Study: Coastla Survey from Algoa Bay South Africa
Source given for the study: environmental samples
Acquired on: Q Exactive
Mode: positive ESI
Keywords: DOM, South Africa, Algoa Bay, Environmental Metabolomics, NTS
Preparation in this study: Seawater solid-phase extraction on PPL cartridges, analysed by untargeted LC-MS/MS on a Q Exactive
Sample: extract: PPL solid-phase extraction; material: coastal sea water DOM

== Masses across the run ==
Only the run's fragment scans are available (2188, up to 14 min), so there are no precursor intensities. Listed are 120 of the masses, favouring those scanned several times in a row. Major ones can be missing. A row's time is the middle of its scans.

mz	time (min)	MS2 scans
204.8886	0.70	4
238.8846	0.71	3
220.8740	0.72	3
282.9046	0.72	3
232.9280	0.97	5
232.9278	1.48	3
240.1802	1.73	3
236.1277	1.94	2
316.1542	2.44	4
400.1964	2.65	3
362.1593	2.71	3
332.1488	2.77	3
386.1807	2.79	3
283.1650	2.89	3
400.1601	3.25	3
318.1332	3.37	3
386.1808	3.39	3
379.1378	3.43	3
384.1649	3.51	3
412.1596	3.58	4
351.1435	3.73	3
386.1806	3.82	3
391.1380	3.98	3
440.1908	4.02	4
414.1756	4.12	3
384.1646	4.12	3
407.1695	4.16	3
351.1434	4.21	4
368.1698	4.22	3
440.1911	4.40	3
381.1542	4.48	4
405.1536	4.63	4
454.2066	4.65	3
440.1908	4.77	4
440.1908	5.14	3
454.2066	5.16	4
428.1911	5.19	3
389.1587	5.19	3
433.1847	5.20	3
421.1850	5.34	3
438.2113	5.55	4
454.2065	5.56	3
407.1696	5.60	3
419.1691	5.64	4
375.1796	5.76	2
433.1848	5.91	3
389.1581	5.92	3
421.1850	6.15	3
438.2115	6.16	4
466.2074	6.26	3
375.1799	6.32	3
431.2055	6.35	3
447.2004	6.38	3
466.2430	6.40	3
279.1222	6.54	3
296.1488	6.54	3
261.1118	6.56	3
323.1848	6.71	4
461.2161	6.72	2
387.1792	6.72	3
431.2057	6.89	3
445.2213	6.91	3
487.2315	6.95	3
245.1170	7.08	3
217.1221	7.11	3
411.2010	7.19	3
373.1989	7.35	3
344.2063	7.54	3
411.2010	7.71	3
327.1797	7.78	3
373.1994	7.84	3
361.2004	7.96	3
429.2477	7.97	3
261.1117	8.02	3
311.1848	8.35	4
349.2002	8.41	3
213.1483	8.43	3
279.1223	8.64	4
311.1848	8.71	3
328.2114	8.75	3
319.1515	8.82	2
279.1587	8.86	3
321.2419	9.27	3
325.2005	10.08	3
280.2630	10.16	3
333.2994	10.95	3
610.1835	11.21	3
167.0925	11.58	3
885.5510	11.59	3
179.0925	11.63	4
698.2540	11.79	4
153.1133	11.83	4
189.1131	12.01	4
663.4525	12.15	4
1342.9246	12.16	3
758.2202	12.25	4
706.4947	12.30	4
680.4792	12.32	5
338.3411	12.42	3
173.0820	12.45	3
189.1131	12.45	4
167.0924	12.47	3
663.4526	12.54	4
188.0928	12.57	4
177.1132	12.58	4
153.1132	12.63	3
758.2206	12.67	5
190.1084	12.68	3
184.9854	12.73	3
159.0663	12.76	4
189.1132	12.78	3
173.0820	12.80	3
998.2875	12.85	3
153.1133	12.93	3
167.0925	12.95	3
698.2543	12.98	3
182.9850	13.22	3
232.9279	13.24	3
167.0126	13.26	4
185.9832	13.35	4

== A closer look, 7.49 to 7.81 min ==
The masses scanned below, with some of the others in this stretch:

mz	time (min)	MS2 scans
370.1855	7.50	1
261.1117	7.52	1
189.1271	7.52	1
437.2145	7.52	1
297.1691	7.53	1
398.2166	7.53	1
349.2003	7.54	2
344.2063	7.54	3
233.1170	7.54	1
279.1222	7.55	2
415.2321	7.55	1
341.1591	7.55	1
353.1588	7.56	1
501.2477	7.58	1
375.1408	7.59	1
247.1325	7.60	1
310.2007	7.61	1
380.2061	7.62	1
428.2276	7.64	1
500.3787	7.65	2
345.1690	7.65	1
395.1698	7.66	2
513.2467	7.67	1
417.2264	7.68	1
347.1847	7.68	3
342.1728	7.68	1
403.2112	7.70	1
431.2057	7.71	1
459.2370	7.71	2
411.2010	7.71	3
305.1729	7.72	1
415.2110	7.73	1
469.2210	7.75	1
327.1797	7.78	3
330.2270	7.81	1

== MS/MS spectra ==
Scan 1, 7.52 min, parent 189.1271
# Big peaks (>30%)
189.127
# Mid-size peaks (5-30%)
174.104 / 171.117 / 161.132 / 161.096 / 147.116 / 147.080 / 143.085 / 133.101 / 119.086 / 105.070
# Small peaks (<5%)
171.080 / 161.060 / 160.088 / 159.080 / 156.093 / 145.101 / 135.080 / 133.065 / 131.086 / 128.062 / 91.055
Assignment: Ion formula C13H17O+; adduct and structure open.
Peaks:
91.055 = C7H7+ (C6H10O lost)
105.070 = C8H9+ (C5H8O lost)
119.086 = C9H11+ (C4H6O lost)
131.086 = C10H11+ (C3H6O lost)
133.065 = C9H9O+ (C4H8 lost)
143.085 = C11H11+ (C2H6O lost)
147.080 = C10H11O+ (C3H6 lost)
147.116 = C11H15+ (C2H2O lost)
156.093 = C12H12+•
159.080 = C11H11O+ (C2H6 lost)
160.088 = C11H12O+•
161.096 = C11H13O+ (C2H4 lost)
161.132 = C12H17+ (CO lost)
171.117 = C13H15+ (H2O lost)
174.104 = C12H14O+•
189.127 = C13H17O+ precursor

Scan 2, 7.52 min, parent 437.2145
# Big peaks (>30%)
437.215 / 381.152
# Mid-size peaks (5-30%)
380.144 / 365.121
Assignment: Ion C21H34NaO8+, likely [M+Na]+ of C21H34O8; structure open. This ion alone may not settle the call.
Peaks:
365.121 = C16H22NaO8+ (C5H12 lost)
381.152 = C17H26NaO8+ (C4H8 lost)
437.215 = C21H34NaO8+ precursor

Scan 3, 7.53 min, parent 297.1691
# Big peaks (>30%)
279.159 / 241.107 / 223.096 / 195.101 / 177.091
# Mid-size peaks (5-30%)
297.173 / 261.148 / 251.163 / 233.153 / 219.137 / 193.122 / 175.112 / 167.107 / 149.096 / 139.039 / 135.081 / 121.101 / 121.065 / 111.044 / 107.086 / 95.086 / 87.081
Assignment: Ion C16H25O5+, likely [M+H]+ of C16H24O5; structure open.
Peaks:
87.081 = C5H11O+
95.086 = C7H11+
107.086 = C8H11+
111.044 = C6H7O2+
121.065 = C8H9O+
121.101 = C9H13+
139.039 = C7H7O3+
149.096 = C10H13O+
167.107 = C10H15O2+
175.112 = C12H15O+
177.091 = C11H13O2+
193.122 = C12H17O2+
195.101 = C11H15O3+
223.096 = C12H15O4+ (C4H10O lost)
233.153 = C15H21O2+ (CH2O2 + H2O lost)
241.107 = C12H17O5+ (C4H8 lost)
261.148 = C16H21O3+ (2 H2O lost)
279.159 = C16H23O4+ (H2O lost)
297.173 = C16H25O5+ precursor

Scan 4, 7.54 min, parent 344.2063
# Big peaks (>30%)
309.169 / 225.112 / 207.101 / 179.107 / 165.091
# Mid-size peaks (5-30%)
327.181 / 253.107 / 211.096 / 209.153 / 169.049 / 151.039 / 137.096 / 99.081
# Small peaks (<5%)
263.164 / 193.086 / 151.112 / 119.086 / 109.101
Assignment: Ion C17H30NO6+, likely [M+NH4]+ of C17H26O6; structure open.
Peaks:
99.081 = C6H11O+
119.086 = C9H11+
137.096 = C9H13O+
151.039 = C8H7O3+
165.091 = C10H13O2+
169.049 = C8H9O4+
179.107 = C11H15O2+
209.153 = C13H21O2+
211.096 = C11H15O4+
225.112 = C12H17O4+
309.169 = C17H25O5+ (H2O + NH3 lost)
327.181 = C17H27O6+ (NH3 lost)

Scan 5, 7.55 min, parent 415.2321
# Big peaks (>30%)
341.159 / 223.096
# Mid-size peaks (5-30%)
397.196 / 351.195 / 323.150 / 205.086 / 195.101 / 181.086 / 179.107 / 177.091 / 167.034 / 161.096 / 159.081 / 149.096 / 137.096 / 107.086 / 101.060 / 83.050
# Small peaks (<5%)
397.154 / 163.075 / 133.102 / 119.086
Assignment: Appears at about the same time as scan 2, and together they fit one molecule, C21H34O8, as [M+Na]+ there and [M+H]+ here. So this ion is probably C21H35O8+.
Peaks:
83.050 = C5H7O+
101.060 = C5H9O2+
107.086 = C8H11+
119.086 = C9H11+
137.096 = C9H13O+
149.096 = C10H13O+
159.081 = C11H11O+
161.096 = C11H13O+
163.075 = C10H11O2+
167.034 = C8H7O4+
177.091 = C11H13O2+
179.107 = C11H15O2+
181.086 = C10H13O3+
195.101 = C11H15O3+
205.086 = C12H13O3+
223.096 = C12H15O4+
341.159 = C17H25O7+ (C4H10O lost)

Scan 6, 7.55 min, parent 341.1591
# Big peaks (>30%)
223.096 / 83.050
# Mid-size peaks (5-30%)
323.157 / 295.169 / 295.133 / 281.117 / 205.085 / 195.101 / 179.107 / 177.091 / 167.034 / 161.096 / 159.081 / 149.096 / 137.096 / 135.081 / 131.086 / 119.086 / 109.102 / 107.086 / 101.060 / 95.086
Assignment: Ion formula C17H25O7+; adduct and structure open.
Peaks:
83.050 = C5H7O+
95.086 = C7H11+
101.060 = C5H9O2+
107.086 = C8H11+
109.102 = C8H13+
119.086 = C9H11+
131.086 = C10H11+
137.096 = C9H13O+
149.096 = C10H13O+
159.081 = C11H11O+
161.096 = C11H13O+
167.034 = C8H7O4+
177.091 = C11H13O2+
179.107 = C11H15O2+
195.101 = C11H15O3+
223.096 = C12H15O4+

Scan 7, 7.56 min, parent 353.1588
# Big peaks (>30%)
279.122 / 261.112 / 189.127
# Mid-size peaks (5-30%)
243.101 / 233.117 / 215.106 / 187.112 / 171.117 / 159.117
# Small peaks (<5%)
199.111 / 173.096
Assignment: Ion C18H25O7+, likely [M+H]+ of C18H24O7; structure open.
Peaks:
159.117 = C12H15+
171.117 = C13H15+
187.112 = C13H15O+
189.127 = C13H17O+
199.111 = C14H15O+
215.106 = C14H15O2+
233.117 = C14H17O3+
243.101 = C15H15O3+
261.112 = C15H17O4+ (C3H8O3 lost)
279.122 = C15H19O5+ (C3H6O2 lost)

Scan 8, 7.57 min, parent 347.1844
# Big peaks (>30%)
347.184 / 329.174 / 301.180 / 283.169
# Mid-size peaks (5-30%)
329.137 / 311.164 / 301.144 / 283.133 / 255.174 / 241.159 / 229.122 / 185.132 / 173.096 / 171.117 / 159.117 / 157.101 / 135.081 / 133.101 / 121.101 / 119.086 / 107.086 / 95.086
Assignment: Ion formula C20H27O5+; adduct and structure open.
Peaks:
95.086 = C7H11+
107.086 = C8H11+
119.086 = C9H11+
121.101 = C9H13+
157.101 = C12H13+
159.117 = C12H15+
171.117 = C13H15+
173.096 = C12H13O+
185.132 = C14H17+
229.122 = C15H17O2+
241.159 = C17H21O+
255.174 = C18H23O+ (C2H4O4 lost)
283.133 = C18H19O3+
283.169 = C19H23O2+ (CH2O2 + H2O lost)
301.144 = C18H21O4+ (C2H6O lost)
301.180 = C19H25O3+ (CH2O2 lost)
311.164 = C20H23O3+ (2 H2O lost)
329.174 = C20H25O4+ (H2O lost)
347.184 = C20H27O5+ precursor

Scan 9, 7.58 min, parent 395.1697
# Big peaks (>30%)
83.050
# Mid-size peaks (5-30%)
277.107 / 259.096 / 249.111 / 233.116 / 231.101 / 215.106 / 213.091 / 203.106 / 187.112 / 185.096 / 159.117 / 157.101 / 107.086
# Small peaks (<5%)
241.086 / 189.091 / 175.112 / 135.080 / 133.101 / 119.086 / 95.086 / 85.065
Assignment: Ion C20H27O8+, likely [M+H]+ of C20H26O8; structure open.
Peaks:
83.050 = C5H7O+
107.086 = C8H11+
119.086 = C9H11+
157.101 = C12H13+
159.117 = C12H15+
175.112 = C12H15O+
185.096 = C13H13O+
187.112 = C13H15O+
203.106 = C13H15O2+
213.091 = C14H13O2+
215.106 = C14H15O2+
231.101 = C14H15O3+
277.107 = C15H17O5+

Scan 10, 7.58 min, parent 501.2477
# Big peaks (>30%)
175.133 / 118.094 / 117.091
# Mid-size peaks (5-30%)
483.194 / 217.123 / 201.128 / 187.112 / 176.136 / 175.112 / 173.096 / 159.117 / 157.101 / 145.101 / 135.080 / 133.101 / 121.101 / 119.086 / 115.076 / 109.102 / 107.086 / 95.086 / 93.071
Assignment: Ion C28H37O8+, likely [M+H]+ of C28H36O8; structure open.
Peaks:
93.071 = C7H9+
95.086 = C7H11+
107.086 = C8H11+
109.102 = C8H13+
115.076 = C6H11O2+
117.091 = C6H13O2+
119.086 = C9H11+
121.101 = C9H13+
157.101 = C12H13+
159.117 = C12H15+
173.096 = C12H13O+
175.112 = C12H15O+
175.133 = C9H19O3+
187.112 = C13H15O+
201.128 = C14H17O+
217.123 = C14H17O2+

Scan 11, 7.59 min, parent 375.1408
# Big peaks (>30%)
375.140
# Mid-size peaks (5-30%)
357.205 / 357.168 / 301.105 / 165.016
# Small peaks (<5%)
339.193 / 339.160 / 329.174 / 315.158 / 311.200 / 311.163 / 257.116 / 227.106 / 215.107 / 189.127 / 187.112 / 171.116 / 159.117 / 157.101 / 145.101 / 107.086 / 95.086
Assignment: Comes out with scan 7, and together they fit one molecule, C18H24O7, as [M+H]+ there and [M+Na]+ here. The ion is then C18H24NaO7+.
Peaks:
95.086 = C7H11+
107.086 = C8H11+
157.101 = C12H13+
159.117 = C12H15+
165.016 = C6H6NaO4+
171.116 = C13H15+
187.112 = C13H15O+
189.127 = C13H17O+
215.107 = C14H15O2+
227.106 = C15H15O2+
257.116 = C14H18NaO3+
301.105 = C15H18NaO5+ (C3H6O2 lost)
375.140 = C18H24NaO7+ precursor

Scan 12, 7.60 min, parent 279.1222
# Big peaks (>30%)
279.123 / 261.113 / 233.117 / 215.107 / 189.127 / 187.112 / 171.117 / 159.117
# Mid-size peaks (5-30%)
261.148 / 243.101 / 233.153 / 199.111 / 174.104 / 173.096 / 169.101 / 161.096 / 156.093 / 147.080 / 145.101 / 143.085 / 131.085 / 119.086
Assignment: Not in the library, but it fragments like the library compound (CC1C(=O)OC2C1CCC1(C)C(=O)C(=O)C(O)C(C)C21) offset by -2.0157 = -H2. Likely C15H18O5, observed as [M+H]+. Likely change: two fewer hydrogens (one more ring or double bond). The scaffold is a hypothesis.
Peaks:
119.086 = C9H11+
131.085 = C10H11+
143.085 = C11H11+
147.080 = C10H11O+
156.093 = C12H12+•
159.117 = C12H15+
161.096 = C11H13O+
169.101 = C13H13+
171.117 = C13H15+
173.096 = C12H13O+
174.104 = C12H14O+•
187.112 = C13H15O+ (C2H4O4 lost)
189.127 = C13H17O+ (C2H2O4 lost)
199.111 = C14H15O+ (CH4O4 lost)
215.107 = C14H15O2+ (CH2O2 + H2O lost)
233.117 = C14H17O3+ (CH2O2 lost)
243.101 = C15H15O3+ (2 H2O lost)
261.113 = C15H17O4+ (H2O lost)
279.123 = C15H19O5+ precursor

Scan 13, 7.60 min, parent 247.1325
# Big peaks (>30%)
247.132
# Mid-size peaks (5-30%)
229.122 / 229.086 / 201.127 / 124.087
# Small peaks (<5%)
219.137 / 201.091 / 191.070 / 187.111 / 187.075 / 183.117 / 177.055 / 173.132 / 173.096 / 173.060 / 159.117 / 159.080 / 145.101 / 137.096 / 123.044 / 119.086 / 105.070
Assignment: Ion C15H19O3+, likely [M+H]+ of C15H18O3; structure open.
Peaks:
105.070 = C8H9+
119.086 = C9H11+
123.044 = C7H7O2+
137.096 = C9H13O+
159.080 = C11H11O+ (C4H8O2 lost)
159.117 = C12H15+ (C3H4O3 lost)
173.060 = C11H9O2+ (C4H10O lost)
173.096 = C12H13O+ (C3H6O2 lost)
173.132 = C13H17+ (C2H2O3 lost)
177.055 = C10H9O3+ (C5H10 lost)
183.117 = C14H15+ (CH2O2 + H2O lost)
187.075 = C12H11O2+ (C3H8O lost)
187.111 = C13H15O+ (C2H4O2 lost)
191.070 = C11H11O3+ (C4H8 lost)
201.091 = C13H13O2+ (C2H6O lost)
201.127 = C14H17O+ (CH2O2 lost)
219.137 = C14H19O2+ (CO lost)
229.122 = C15H17O2+ (H2O lost)
247.132 = C15H19O3+ precursor

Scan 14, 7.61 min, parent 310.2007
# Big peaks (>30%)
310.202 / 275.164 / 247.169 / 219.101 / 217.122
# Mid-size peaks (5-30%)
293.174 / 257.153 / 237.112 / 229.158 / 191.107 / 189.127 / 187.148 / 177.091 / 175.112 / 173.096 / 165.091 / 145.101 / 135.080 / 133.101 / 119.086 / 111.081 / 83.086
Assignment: Ion C17H28NO4+, likely [M+NH4]+ of C17H24O4; structure open.
Peaks:
83.086 = C6H11+
111.081 = C7H11O+
119.086 = C9H11+
165.091 = C10H13O2+
175.112 = C12H15O+
177.091 = C11H13O2+
187.148 = C14H19+
189.127 = C13H17O+
191.107 = C12H15O2+
217.122 = C14H17O2+
229.158 = C16H21O+
237.112 = C13H17O4+ (C4H11N lost)
247.169 = C16H23O2+ (CH5NO2 lost)
257.153 = C17H21O2+ (2 H2O + NH3 lost)
275.164 = C17H23O3+ (H2O + NH3 lost)
293.174 = C17H25O4+ (NH3 lost)
310.202 = C17H28NO4+ precursor

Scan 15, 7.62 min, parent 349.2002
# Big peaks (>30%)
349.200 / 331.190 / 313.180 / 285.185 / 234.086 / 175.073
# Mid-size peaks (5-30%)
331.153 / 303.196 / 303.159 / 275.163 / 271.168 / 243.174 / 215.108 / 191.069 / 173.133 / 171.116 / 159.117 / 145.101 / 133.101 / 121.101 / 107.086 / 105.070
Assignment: Ion C20H29O5+, likely [M+H]+ of C20H28O5; structure open.
Peaks:
105.070 = C8H9+
107.086 = C8H11+
121.101 = C9H13+
159.117 = C12H15+
171.116 = C13H15+
173.133 = C13H17+
215.108 = C14H15O2+
243.174 = C17H23O+
285.185 = C19H25O2+ (CH2O2 + H2O lost)
303.159 = C18H23O4+ (C2H6O lost)
303.196 = C19H27O3+ (CH2O2 lost)
313.180 = C20H25O3+ (2 H2O lost)
331.190 = C20H27O4+ (H2O lost)
349.200 = C20H29O5+ precursor

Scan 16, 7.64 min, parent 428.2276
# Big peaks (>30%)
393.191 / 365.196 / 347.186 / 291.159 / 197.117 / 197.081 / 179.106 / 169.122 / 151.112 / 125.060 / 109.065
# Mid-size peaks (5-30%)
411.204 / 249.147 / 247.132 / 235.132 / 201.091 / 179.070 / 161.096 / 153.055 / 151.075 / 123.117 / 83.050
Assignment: Ion C21H34NO8+, likely [M+NH4]+ of C21H30O8; structure open.
Peaks:
83.050 = C5H7O+
109.065 = C7H9O+
123.117 = C9H15+
125.060 = C7H9O2+
151.075 = C9H11O2+
151.112 = C10H15O+
153.055 = C8H9O3+
161.096 = C11H13O+
169.122 = C10H17O2+
179.070 = C10H11O3+
179.106 = C11H15O2+
197.081 = C10H13O4+
197.117 = C11H17O3+
201.091 = C13H13O2+
247.132 = C15H19O3+
291.159 = C17H23O4+
347.186 = C20H27O5+
365.196 = C20H29O6+ (CH5NO2 lost)
393.191 = C21H29O7+ (H2O + NH3 lost)

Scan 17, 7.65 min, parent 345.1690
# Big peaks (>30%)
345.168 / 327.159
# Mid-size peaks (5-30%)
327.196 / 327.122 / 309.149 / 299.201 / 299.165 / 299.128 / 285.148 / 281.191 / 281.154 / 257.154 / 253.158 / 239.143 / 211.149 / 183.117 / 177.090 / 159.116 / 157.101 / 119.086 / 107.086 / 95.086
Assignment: Ion formula C20H25O5+; adduct and structure open.
Peaks:
95.086 = C7H11+
107.086 = C8H11+
119.086 = C9H11+
157.101 = C12H13+
159.116 = C12H15+
177.090 = C11H13O2+
183.117 = C14H15+
211.149 = C16H19+
239.143 = C17H19O+
253.158 = C18H21O+ (C2H4O4 lost)
257.154 = C17H21O2+ (C3H4O3 lost)
281.154 = C19H21O2+ (CH2O2 + H2O lost)
285.148 = C18H21O3+ (C2H4O2 lost)
299.128 = C18H19O4+ (C2H6O lost)
299.165 = C19H23O3+ (CH2O2 lost)
309.149 = C20H21O3+ (2 H2O lost)
327.159 = C20H23O4+ (H2O lost)
345.168 = C20H25O5+ precursor

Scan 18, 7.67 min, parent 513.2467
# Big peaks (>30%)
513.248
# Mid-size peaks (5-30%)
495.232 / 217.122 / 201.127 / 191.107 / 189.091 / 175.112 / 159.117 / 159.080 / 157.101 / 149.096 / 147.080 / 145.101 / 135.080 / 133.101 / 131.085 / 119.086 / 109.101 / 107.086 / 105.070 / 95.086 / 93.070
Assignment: Ion formula probably C29H37O8+. This scan alone may not settle the call.
Peaks:
93.070 = C7H9+
95.086 = C7H11+
105.070 = C8H9+
107.086 = C8H11+
109.101 = C8H13+
119.086 = C9H11+
131.085 = C10H11+
147.080 = C10H11O+
149.096 = C10H13O+
157.101 = C12H13+
159.080 = C11H11O+
159.117 = C12H15+
175.112 = C12H15O+
189.091 = C12H13O2+
191.107 = C12H15O2+
201.127 = C14H17O+
217.122 = C14H17O2+
513.248 = C29H37O8+ precursor

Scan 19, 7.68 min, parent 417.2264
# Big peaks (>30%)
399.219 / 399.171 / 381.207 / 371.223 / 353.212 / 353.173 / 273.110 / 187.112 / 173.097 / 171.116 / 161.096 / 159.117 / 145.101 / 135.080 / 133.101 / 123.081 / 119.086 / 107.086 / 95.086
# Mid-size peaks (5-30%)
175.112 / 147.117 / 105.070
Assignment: Ion C24H33O6+, likely [M+H]+ of C24H32O6; structure open.
Peaks:
95.086 = C7H11+
105.070 = C8H9+
107.086 = C8H11+
119.086 = C9H11+
123.081 = C8H11O+
147.117 = C11H15+
159.117 = C12H15+
161.096 = C11H13O+
171.116 = C13H15+
173.097 = C12H13O+
175.112 = C12H15O+
187.112 = C13H15O+
353.212 = C23H29O3+ (CH2O2 + H2O lost)
371.223 = C23H31O4+ (CH2O2 lost)
381.207 = C24H29O4+ (2 H2O lost)
Chance of each structure for C24H32O6 [M+H]+:
Asperterpene F, C=C1CC2C3(C)CCC(=O)C(C)(C)C3C(=O)C(O)C2(C)C2C(=O)OC(C)C(=O)C12C, p=0.13
Atranone C, CC1=CCC2=C(C(C)C)CC(=O)OC2(C)CCC(C)=C2OC(=O)C3C2C1OC3(C)O, p=0.04
something else, p=0.83

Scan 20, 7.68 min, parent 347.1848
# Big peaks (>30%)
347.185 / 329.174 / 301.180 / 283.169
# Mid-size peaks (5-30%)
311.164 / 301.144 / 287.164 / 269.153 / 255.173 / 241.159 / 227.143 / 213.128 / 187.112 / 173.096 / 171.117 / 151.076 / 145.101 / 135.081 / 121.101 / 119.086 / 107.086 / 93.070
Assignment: Ion formula C20H27O5+; adduct and structure open.
Peaks:
93.070 = C7H9+
107.086 = C8H11+
119.086 = C9H11+
121.101 = C9H13+
151.076 = C9H11O2+
171.117 = C13H15+
173.096 = C12H13O+
187.112 = C13H15O+
213.128 = C15H17O+
227.143 = C16H19O+
241.159 = C17H21O+
269.153 = C18H21O2+ (C2H6O3 lost)
283.169 = C19H23O2+ (CH2O2 + H2O lost)
287.164 = C18H23O3+ (C2H4O2 lost)
301.144 = C18H21O4+ (C2H6O lost)
301.180 = C19H25O3+ (CH2O2 lost)
311.164 = C20H23O3+ (2 H2O lost)
329.174 = C20H25O4+ (H2O lost)
347.185 = C20H27O5+ precursor

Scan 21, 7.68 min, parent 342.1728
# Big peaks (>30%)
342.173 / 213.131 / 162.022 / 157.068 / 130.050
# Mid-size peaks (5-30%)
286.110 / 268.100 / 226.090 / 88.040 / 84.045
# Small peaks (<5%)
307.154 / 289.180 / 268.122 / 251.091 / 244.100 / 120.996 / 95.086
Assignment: Ion formula probably C17H28NO4S+.
Peaks:
84.045 = C4H6NO+
88.040 = C3H6NO2+
95.086 = C7H11+
130.050 = C5H8NO3+
157.068 = C8H13OS+
162.022 = C5H8NO3S+
213.131 = C12H21OS+
226.090 = C11H16NO2S+
244.100 = C11H18NO3S+ (C6H10O lost)
268.100 = C13H18NO3S+ (C4H10O lost)
342.173 = C17H28NO4S+ precursor

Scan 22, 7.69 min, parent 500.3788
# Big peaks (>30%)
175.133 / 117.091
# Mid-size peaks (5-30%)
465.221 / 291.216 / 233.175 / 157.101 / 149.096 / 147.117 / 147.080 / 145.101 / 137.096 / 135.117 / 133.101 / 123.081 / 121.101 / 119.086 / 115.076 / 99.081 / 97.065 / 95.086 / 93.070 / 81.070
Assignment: [M+NH4]+ of C24H50O9; probably PPG (8), CC(O)COC(C)COC(C)COC(C)COC(C)COC(C)COC(C)COC(C)CO or a near isomer. Likely class: Organooxygen compounds.
Peaks:
81.070 = C6H9+
93.070 = C7H9+
95.086 = C7H11+
97.065 = C6H9O+
99.081 = C6H11O+
115.076 = C6H11O2+
117.091 = C6H13O2+
119.086 = C9H11+
121.101 = C9H13+
123.081 = C8H11O+
135.117 = C10H15+
137.096 = C9H13O+
147.080 = C10H11O+
147.117 = C11H15+
149.096 = C10H13O+
157.101 = C12H13+
175.133 = C9H19O3+
233.175 = C12H25O4+
Chance of each structure for C24H50O9 [M+NH4]+:
PPG (8), CC(O)COC(C)COC(C)COC(C)COC(C)COC(C)COC(C)COC(C)CO, p=0.21
something else, p=0.79

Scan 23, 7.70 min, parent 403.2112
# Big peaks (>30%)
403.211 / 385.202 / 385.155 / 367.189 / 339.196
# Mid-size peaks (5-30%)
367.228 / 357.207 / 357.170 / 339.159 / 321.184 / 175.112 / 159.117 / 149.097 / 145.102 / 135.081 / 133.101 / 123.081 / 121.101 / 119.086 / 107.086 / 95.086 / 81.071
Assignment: Ion C23H31O6+, likely [M+H]+ of C23H30O6; structure open.
Peaks:
81.071 = C6H9+
95.086 = C7H11+
107.086 = C8H11+
119.086 = C9H11+
121.101 = C9H13+
123.081 = C8H11O+
149.097 = C10H13O+
159.117 = C12H15+
175.112 = C12H15O+
339.159 = C21H23O4+
339.196 = C22H27O3+ (CH2O2 + H2O lost)
357.170 = C21H25O5+ (C2H6O lost)
357.207 = C22H29O4+ (CH2O2 lost)
385.202 = C23H29O5+ (H2O lost)
403.211 = C23H31O6+ precursor
Chance of each structure for C23H30O6 [M+H]+:
CC12CCC3C(CCC4(O)CC(=O)CCC34C=O)C1(O)CCC2C1=CC(=O)OC1, p=0.19
CC1(C)C(=O)C(O)CC2C1=CC(O)C1C2(C)C(=O)CC2(C)C(C=O)C(=O)CC12C (in silico), p=0.03
something else, p=0.78

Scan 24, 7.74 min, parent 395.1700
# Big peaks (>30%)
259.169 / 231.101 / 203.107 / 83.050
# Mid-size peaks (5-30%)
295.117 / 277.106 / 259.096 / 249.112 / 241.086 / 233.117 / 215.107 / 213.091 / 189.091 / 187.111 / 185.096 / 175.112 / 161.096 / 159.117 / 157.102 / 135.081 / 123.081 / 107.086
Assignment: Ion C20H27O8+, likely [M+H]+ of C20H26O8; structure open.
Peaks:
83.050 = C5H7O+
107.086 = C8H11+
123.081 = C8H11O+
157.102 = C12H13+
159.117 = C12H15+
161.096 = C11H13O+
175.112 = C12H15O+
185.096 = C13H13O+
187.111 = C13H15O+
189.091 = C12H13O2+
203.107 = C13H15O2+
213.091 = C14H13O2+
215.107 = C14H15O2+
231.101 = C14H15O3+
233.117 = C14H17O3+
249.112 = C14H17O4+
259.096 = C15H15O4+
259.169 = C17H23O2+

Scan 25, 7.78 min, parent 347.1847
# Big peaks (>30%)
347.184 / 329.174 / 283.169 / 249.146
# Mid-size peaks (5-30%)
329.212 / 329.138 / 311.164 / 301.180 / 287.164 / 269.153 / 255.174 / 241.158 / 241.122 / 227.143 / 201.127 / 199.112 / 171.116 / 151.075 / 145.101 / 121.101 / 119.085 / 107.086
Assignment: Ion formula C20H27O5+; adduct and structure open.
Peaks:
107.086 = C8H11+
119.085 = C9H11+
121.101 = C9H13+
151.075 = C9H11O2+
171.116 = C13H15+
199.112 = C14H15O+
201.127 = C14H17O+
227.143 = C16H19O+
241.122 = C16H17O2+
241.158 = C17H21O+
255.174 = C18H23O+ (C2H4O4 lost)
269.153 = C18H21O2+ (C2H6O3 lost)
283.169 = C19H23O2+ (CH2O2 + H2O lost)
287.164 = C18H23O3+ (C2H4O2 lost)
301.180 = C19H25O3+ (CH2O2 lost)
311.164 = C20H23O3+ (2 H2O lost)
329.174 = C20H25O4+ (H2O lost)
347.184 = C20H27O5+ precursor

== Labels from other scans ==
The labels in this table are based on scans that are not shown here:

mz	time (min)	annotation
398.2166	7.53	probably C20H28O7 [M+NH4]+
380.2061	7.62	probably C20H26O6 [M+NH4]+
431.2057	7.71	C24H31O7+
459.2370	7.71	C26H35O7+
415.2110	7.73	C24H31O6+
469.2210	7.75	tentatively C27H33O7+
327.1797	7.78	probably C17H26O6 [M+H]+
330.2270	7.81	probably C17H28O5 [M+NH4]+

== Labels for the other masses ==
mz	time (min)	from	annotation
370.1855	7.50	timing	probably [M+NH4]+ of the molecule that gives 353.1588 (C18H24O7)
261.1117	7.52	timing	probably [M+H-H2O]+ of the molecule that gives 279.1222 (C15H18O5)
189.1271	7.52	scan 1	C13H17O+
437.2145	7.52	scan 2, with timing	probably [M+Na]+ of the molecule that gives 415.2321 (C21H34O8)
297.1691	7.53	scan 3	probably C16H24O5 [M+H]+
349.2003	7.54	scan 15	probably C20H28O5 [M+H]+
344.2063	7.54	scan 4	probably C17H26O6 [M+NH4]+
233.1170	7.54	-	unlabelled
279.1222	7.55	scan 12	probably C15H18O5 [M+H]+
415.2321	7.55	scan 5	probably C21H34O8 [M+H]+
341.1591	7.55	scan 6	C17H25O7+
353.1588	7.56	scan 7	probably C18H24O7 [M+H]+
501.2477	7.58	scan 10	probably C28H36O8 [M+H]+
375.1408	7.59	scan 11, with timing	probably [M+Na]+ of the molecule that gives 353.1588 (C18H24O7)
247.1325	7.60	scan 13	probably C15H18O3 [M+H]+
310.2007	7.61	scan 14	probably C17H24O4 [M+NH4]+
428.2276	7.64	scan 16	probably C21H30O8 [M+NH4]+
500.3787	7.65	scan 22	likely PPG (8) or an isomer, C24H50O9 [M+NH4]+, usually a lab contaminant
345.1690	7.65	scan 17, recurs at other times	C20H25O5+ (perhaps background, or a peak's tail)
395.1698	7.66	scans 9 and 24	probably C20H26O8 [M+H]+
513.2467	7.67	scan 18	tentatively C29H37O8+
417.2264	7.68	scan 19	probably C24H32O6 [M+H]+
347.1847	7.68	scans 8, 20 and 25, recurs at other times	C20H27O5+ (perhaps background, or a peak's tail)
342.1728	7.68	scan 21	tentatively C17H28NO4S+
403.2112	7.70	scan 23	probably C23H30O6 [M+H]+
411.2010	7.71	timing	probably [M+H]+ of the molecule that gives 428.2276 (C21H30O8)
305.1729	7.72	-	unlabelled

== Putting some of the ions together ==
- At 7.55 min, 2 masses probably come from one molecule, C15H18O5: 279.1222 [M+H]+ and 261.1117 [M+H-H2O]+.
- At 7.55 min, 2 masses probably come from one molecule, C21H34O8: 415.2321 [M+H]+ and 437.2145 [M+Na]+.
- At 7.56 min, 3 masses probably come from one molecule, C18H24O7: 353.1588 [M+H]+, 375.1408 [M+Na]+ and 370.1855 [M+NH4]+.
- At 7.64 min, 2 masses probably come from one molecule, C21H30O8: 428.2276 [M+NH4]+ and 411.2010 [M+H]+.